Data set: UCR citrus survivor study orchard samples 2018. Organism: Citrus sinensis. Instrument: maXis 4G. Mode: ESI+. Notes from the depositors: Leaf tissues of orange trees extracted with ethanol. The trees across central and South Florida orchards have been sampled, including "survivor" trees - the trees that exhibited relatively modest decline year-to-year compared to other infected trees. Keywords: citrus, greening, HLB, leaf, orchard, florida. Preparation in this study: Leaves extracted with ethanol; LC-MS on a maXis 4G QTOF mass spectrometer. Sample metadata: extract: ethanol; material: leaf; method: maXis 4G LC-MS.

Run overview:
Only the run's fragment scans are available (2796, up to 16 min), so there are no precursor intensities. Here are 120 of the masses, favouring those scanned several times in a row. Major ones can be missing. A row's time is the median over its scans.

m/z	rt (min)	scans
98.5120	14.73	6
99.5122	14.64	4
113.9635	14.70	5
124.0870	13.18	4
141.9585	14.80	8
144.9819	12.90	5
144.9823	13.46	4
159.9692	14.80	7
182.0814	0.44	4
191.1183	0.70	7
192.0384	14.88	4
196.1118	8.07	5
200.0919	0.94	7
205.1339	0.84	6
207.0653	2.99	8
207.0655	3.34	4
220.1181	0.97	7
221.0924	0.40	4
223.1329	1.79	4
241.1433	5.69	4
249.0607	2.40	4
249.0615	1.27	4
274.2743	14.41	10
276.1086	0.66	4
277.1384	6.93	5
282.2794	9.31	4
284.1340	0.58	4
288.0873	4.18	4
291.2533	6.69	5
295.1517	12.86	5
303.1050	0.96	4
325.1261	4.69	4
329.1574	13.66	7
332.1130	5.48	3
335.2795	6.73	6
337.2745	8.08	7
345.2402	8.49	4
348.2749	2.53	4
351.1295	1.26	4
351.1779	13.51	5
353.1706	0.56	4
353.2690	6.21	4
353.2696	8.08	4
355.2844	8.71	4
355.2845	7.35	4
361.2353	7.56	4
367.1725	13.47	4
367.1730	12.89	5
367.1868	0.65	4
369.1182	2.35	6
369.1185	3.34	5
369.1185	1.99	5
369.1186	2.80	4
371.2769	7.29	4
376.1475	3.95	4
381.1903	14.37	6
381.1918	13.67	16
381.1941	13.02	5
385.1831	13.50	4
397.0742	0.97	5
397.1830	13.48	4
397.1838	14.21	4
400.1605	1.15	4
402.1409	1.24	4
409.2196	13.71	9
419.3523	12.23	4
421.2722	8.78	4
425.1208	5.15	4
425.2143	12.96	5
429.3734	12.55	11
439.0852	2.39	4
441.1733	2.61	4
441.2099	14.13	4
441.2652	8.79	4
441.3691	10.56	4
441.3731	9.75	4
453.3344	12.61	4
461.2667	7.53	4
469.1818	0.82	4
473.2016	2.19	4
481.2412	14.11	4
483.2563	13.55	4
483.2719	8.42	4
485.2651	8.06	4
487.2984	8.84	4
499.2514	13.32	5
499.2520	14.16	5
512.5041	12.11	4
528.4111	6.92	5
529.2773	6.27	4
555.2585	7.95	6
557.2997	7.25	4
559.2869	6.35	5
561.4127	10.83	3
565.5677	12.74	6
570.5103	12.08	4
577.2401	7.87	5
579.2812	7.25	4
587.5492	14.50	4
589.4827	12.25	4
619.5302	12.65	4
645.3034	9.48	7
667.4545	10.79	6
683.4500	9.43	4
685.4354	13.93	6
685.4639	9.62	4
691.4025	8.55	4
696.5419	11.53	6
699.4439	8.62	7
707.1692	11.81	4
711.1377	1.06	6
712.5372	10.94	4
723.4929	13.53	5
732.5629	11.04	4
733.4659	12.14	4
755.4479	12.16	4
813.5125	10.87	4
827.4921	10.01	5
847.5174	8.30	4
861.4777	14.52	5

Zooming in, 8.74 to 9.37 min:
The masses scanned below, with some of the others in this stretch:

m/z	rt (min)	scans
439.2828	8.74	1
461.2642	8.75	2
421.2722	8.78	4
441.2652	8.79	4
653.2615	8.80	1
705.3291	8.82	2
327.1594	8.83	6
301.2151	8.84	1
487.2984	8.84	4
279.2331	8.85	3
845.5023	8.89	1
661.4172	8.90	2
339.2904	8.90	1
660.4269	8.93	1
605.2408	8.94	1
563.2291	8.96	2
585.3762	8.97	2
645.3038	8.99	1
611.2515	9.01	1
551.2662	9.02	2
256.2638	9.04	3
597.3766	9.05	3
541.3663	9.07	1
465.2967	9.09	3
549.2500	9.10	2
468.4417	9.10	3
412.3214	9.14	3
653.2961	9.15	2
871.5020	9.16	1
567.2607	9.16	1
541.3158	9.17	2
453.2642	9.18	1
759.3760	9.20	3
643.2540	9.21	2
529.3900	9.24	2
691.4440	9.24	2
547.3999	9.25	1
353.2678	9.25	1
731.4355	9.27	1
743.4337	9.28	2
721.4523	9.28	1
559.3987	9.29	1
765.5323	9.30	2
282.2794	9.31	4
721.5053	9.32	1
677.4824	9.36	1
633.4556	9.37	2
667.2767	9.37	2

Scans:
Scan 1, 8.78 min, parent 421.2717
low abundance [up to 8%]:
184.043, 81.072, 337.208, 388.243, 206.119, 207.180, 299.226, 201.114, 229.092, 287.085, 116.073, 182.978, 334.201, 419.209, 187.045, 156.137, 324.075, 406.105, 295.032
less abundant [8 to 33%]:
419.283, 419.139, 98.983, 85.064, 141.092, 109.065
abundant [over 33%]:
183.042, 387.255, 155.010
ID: Tentative composition C21H42O6P+. A better scan would help confirm this. Estimated probability 0.79.
Possible structures for C21H41O6P [M+H]+ (probability):
- CCCCCCCCCCCCCCCC(=O)OC=CCOP(=O)(O)OCC 0.15
- CCCCCCCC=CCCCCCCCCC1OCC(COP(=O)(O)O)O1 0.09
- CPA(18:0/0:0), CCCCCCCCCCCCCCCCCC(=O)OCC1COP(=O)(O)O1 0.08
- CCCCCCCCC=CCCCCCCCC1OCC(COP(=O)(O)O)O1 0.05
- not listed 0.63

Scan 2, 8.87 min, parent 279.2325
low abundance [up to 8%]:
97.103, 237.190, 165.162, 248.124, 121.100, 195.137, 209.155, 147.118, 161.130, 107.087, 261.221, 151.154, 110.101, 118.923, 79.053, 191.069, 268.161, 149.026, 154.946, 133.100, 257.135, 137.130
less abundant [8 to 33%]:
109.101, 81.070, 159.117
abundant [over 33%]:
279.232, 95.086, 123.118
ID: Neutral losses: H2O to 261.221. Composition C18H31O2+; not identified further. A better scan would help confirm this.

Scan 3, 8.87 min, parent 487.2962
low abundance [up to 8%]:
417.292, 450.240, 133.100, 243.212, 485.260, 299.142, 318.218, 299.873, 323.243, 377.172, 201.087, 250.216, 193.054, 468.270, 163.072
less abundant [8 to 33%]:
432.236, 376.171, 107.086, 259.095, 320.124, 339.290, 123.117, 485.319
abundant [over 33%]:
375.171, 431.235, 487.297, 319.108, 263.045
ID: Neutral losses: C4H8 to 431.235. Tentatively CC(C)(C)c1cc2c(c(C(C)(C)C)c1)OP(=O)(O)Oc1c(cc(C(C)(C)C)cc1C(C)(C)C)C2 (C29H43O4P, [M+H]+). Estimated probability 0.52. Class: Organic phosphoric acids and derivatives.
Possible structures for C29H43O4P [M+H]+ (probability):
- CC(C)(C)c1cc2c(c(C(C)(C)C)c1)OP(=O)(O)Oc1c(cc(C(C)(C)C)cc1C(C)(C)C)C2 0.52
- COP1(=O)Oc2c(cc(C(C)(C)C)cc2C(C)(C)C)-c2cc(C(C)(C)C)cc(C(C)(C)C)c2O1 0.03
- CC(C)(C)c1cc(C(C)(C)C)c2cc1Cc1cc(c(C(C)(C)C)cc1C(C)(C)C)OP(=O)(O)O2 0.03
- not listed 0.42

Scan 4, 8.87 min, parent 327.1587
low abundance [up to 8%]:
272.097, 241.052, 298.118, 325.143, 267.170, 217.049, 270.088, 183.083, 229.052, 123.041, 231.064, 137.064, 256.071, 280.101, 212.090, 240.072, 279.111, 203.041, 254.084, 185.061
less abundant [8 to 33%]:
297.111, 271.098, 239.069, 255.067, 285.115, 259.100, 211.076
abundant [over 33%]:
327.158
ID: Composition C20H23O4+; not identified further. A better scan would help confirm this.

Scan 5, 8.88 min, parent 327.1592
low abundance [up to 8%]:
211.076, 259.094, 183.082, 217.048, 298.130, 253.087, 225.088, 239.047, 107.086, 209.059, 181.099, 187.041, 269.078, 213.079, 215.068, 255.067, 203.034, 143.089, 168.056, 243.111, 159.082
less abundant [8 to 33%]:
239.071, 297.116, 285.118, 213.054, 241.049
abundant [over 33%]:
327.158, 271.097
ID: Fragments: 271.097 C16H15O4+, 241.049 C14H9O4+, 239.071 C15H11O3+, 213.054 C13H9O3+. Likely formula C20H22O4 ([M+H]+, ion C20H23O4+). Estimated probability 0.91.
Possible structures for C20H22O4 [M+H]+ (probability):
- Dentatin, C=CC(C)(C)c1c2c(c(OC)c3ccc(=O)oc13)C=CC(C)(C)O2 0.32
- Pulverochromenol, CC(C)=CCc1c2c(cc3c(=O)cc(CO)oc13)C=CC(C)(C)O2 0.07
- C=CCc1cc(OC)c(O)c(-c2cc(CC=C)c(O)c(OC)c2)c1 0.05
- C=CCc1cc(O)c(-c2c(O)cc(CC=C)cc2OC)c(OC)c1 0.03
- not listed 0.53

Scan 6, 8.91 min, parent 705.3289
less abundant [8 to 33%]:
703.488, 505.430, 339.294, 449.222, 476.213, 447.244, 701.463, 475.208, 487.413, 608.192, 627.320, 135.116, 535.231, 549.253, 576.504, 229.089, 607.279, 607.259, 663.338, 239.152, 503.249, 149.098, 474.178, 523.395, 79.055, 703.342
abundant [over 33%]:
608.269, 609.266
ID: By mass alone: 79.055 C6H7+.

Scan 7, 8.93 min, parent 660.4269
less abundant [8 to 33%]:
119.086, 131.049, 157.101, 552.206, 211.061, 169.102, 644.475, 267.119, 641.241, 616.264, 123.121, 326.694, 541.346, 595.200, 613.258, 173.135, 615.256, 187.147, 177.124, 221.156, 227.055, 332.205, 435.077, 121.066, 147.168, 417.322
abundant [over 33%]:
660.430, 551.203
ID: By mass alone: 157.101 C12H13+, 119.086 C9H11+.

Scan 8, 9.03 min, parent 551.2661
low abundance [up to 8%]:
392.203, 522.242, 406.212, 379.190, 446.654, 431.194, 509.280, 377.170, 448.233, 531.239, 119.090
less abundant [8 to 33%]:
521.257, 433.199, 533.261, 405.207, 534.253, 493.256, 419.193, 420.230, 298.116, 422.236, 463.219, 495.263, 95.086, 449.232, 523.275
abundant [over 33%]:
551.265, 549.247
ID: Neutral losses: C6H10O4 to 405.207.

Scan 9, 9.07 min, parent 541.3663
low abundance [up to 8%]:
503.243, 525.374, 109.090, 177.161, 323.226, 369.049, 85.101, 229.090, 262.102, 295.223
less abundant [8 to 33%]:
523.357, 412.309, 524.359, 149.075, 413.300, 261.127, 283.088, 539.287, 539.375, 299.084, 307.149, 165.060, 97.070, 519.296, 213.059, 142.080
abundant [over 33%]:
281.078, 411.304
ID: Neutral losses: H2O to 523.357. By mass alone: 85.101 C6H13+.

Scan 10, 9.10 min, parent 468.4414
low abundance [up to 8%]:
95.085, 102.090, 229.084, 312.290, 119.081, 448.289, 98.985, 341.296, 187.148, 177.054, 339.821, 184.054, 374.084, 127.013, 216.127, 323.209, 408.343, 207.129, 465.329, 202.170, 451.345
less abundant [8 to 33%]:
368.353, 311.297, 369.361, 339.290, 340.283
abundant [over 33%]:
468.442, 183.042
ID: Tentative composition C29H58NO3+.

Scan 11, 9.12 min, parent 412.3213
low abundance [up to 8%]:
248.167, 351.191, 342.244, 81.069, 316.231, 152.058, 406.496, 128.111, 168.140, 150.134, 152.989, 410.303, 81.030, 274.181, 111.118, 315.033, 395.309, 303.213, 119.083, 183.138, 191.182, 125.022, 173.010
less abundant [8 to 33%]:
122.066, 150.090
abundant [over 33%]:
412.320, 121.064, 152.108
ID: Composition C27H42NO2+; not identified further. Estimated probability 0.99.

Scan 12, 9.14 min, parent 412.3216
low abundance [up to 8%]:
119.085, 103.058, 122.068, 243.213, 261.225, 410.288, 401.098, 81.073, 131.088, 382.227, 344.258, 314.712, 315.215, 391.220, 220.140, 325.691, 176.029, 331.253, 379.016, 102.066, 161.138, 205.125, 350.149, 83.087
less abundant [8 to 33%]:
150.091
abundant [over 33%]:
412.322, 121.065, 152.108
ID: Composition C27H42NO2+; not identified further. Estimated probability 0.99.

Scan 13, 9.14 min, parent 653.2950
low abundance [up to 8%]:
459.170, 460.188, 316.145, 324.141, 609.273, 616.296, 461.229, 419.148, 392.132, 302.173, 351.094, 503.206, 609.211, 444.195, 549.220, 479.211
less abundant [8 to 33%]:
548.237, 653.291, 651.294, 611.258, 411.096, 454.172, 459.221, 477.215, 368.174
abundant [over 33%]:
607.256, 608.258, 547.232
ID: Tentative composition C37H41N4O7+. A better scan would help confirm this. Estimated probability 0.85.

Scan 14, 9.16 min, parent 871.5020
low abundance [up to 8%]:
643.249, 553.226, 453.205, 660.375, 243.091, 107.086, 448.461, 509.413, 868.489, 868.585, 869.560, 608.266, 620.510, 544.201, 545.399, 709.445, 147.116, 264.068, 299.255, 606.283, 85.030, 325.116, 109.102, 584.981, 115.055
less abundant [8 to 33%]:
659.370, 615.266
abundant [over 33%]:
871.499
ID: Neutral losses: C6H10O5 to 709.445. By mass alone: 147.116 C11H15+, 109.102 C8H13+, 107.086 C8H11+.

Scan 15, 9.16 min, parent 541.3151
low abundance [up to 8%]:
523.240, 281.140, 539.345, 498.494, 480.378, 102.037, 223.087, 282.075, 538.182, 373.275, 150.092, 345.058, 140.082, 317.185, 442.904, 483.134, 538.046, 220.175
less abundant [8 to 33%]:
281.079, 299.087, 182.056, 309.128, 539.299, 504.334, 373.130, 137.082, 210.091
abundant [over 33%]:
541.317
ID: By mass alone: 137.082 C6H9N4+.

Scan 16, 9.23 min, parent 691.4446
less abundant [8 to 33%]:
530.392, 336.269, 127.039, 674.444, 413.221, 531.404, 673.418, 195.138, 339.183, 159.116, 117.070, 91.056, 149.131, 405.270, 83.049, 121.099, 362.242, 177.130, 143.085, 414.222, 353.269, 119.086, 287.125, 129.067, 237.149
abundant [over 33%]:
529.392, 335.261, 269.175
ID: Neutral losses: C6H10O5 to 529.392. By mass alone: 143.085 C11H11+, 127.039 C6H7O3+, 117.070 C9H9+, 83.049 C5H7O+.

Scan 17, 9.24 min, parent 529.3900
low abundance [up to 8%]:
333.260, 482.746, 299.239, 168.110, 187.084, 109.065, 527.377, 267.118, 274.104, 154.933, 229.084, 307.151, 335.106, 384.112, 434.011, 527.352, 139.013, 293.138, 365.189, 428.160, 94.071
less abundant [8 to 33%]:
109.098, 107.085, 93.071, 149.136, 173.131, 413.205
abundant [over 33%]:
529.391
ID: Tentative composition C33H53O5+.

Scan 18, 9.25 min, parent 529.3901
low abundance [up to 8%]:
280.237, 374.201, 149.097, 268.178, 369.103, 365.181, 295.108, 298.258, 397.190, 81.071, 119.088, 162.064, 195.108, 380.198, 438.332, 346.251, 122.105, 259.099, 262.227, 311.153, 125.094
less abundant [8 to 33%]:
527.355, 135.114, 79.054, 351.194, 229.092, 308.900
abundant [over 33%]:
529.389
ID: Tentative composition C33H53O5+. A better scan would help confirm this.

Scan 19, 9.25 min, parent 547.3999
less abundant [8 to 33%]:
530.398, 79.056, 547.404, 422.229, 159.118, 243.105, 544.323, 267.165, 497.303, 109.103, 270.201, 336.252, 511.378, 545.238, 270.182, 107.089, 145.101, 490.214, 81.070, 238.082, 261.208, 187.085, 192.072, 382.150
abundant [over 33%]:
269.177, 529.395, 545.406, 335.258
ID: Neutral losses: 2 H2O to 511.378. Tentative composition C33H55O6+.

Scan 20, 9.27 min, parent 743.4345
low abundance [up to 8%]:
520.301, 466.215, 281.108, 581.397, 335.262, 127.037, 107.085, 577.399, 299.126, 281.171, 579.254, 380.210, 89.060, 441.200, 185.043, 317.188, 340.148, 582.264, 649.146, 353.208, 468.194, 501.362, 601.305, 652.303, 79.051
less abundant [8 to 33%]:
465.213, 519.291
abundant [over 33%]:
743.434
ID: Assigned product ions: 519.291 C27H44NaO8+, 465.213 C24H33O9+. Tentative composition C40H64NaO11+. Estimated probability 0.58.

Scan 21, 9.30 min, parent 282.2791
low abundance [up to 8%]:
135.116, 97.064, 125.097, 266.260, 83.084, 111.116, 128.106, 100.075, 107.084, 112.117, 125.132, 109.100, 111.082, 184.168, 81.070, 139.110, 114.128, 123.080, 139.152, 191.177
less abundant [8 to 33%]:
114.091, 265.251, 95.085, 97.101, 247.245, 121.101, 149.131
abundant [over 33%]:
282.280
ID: A weak lead: FA 18:1 amide, C18H35NO, [M+H]+. Estimated probability 0.50.

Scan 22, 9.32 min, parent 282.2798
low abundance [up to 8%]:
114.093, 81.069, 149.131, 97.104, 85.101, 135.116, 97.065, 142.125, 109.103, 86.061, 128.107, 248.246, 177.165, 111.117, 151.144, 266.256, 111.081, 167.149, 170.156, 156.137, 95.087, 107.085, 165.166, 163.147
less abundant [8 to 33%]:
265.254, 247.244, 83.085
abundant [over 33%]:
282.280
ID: Neutral losses: NH3 to 265.254. Likely formula C18H35NO ([M+H]+, ion C18H36NO+).

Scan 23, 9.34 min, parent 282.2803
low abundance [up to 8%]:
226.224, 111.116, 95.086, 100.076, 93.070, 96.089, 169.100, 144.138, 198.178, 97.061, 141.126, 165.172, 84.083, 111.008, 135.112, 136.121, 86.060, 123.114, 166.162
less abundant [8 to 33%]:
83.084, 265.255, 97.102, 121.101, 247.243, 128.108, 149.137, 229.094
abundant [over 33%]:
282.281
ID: Neutral losses: H2O + NH3 to 247.243. By mass alone: 128.108 C7H14NO+, 100.076 C5H10NO+, 97.102 C7H13+, 95.086 C7H11+, 86.060 C4H8NO+.

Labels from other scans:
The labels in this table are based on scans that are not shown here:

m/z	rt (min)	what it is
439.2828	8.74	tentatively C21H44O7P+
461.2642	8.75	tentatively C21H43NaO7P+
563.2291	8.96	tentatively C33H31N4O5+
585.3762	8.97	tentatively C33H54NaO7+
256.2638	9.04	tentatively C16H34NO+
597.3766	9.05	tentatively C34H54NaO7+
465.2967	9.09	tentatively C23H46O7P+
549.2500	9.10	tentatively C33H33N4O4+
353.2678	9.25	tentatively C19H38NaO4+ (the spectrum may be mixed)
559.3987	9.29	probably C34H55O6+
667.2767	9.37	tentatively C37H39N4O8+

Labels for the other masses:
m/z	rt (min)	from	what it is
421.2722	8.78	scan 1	tentatively C21H42O6P+
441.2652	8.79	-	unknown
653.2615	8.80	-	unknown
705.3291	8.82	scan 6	unknown
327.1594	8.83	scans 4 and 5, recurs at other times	probably C20H22O4 [M+H]+ (perhaps background, or a peak's tail)
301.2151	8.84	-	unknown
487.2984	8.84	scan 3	tentatively CC(C)(C)c1cc2c(c(C(C)(C)C)c1)OP(=O)(O)Oc1c(cc(C(C)(C)C)cc1C(C)(C)C)C2, C29H43O4P [M+H]+, usually a lab contaminant
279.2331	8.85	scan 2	probably C18H31O2+
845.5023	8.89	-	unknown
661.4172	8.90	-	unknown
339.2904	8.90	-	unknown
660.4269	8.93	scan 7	unknown
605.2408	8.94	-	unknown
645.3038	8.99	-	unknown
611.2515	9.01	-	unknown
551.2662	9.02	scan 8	unknown
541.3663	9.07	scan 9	unknown
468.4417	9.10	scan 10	tentatively C29H58NO3+
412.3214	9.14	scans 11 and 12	C27H42NO2+
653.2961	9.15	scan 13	tentatively C37H41N4O7+
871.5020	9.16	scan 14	unknown
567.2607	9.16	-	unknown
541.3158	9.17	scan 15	unknown
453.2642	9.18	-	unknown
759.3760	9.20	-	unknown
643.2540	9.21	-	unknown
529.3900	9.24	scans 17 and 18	tentatively C33H53O5+
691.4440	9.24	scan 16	unknown
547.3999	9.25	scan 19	tentatively C33H55O6+
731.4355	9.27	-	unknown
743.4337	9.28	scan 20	tentatively C40H64NaO11+
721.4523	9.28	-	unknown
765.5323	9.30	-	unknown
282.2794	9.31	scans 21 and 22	tentatively FA 18:1 amide, C18H35NO [M+H]+, usually a lab contaminant
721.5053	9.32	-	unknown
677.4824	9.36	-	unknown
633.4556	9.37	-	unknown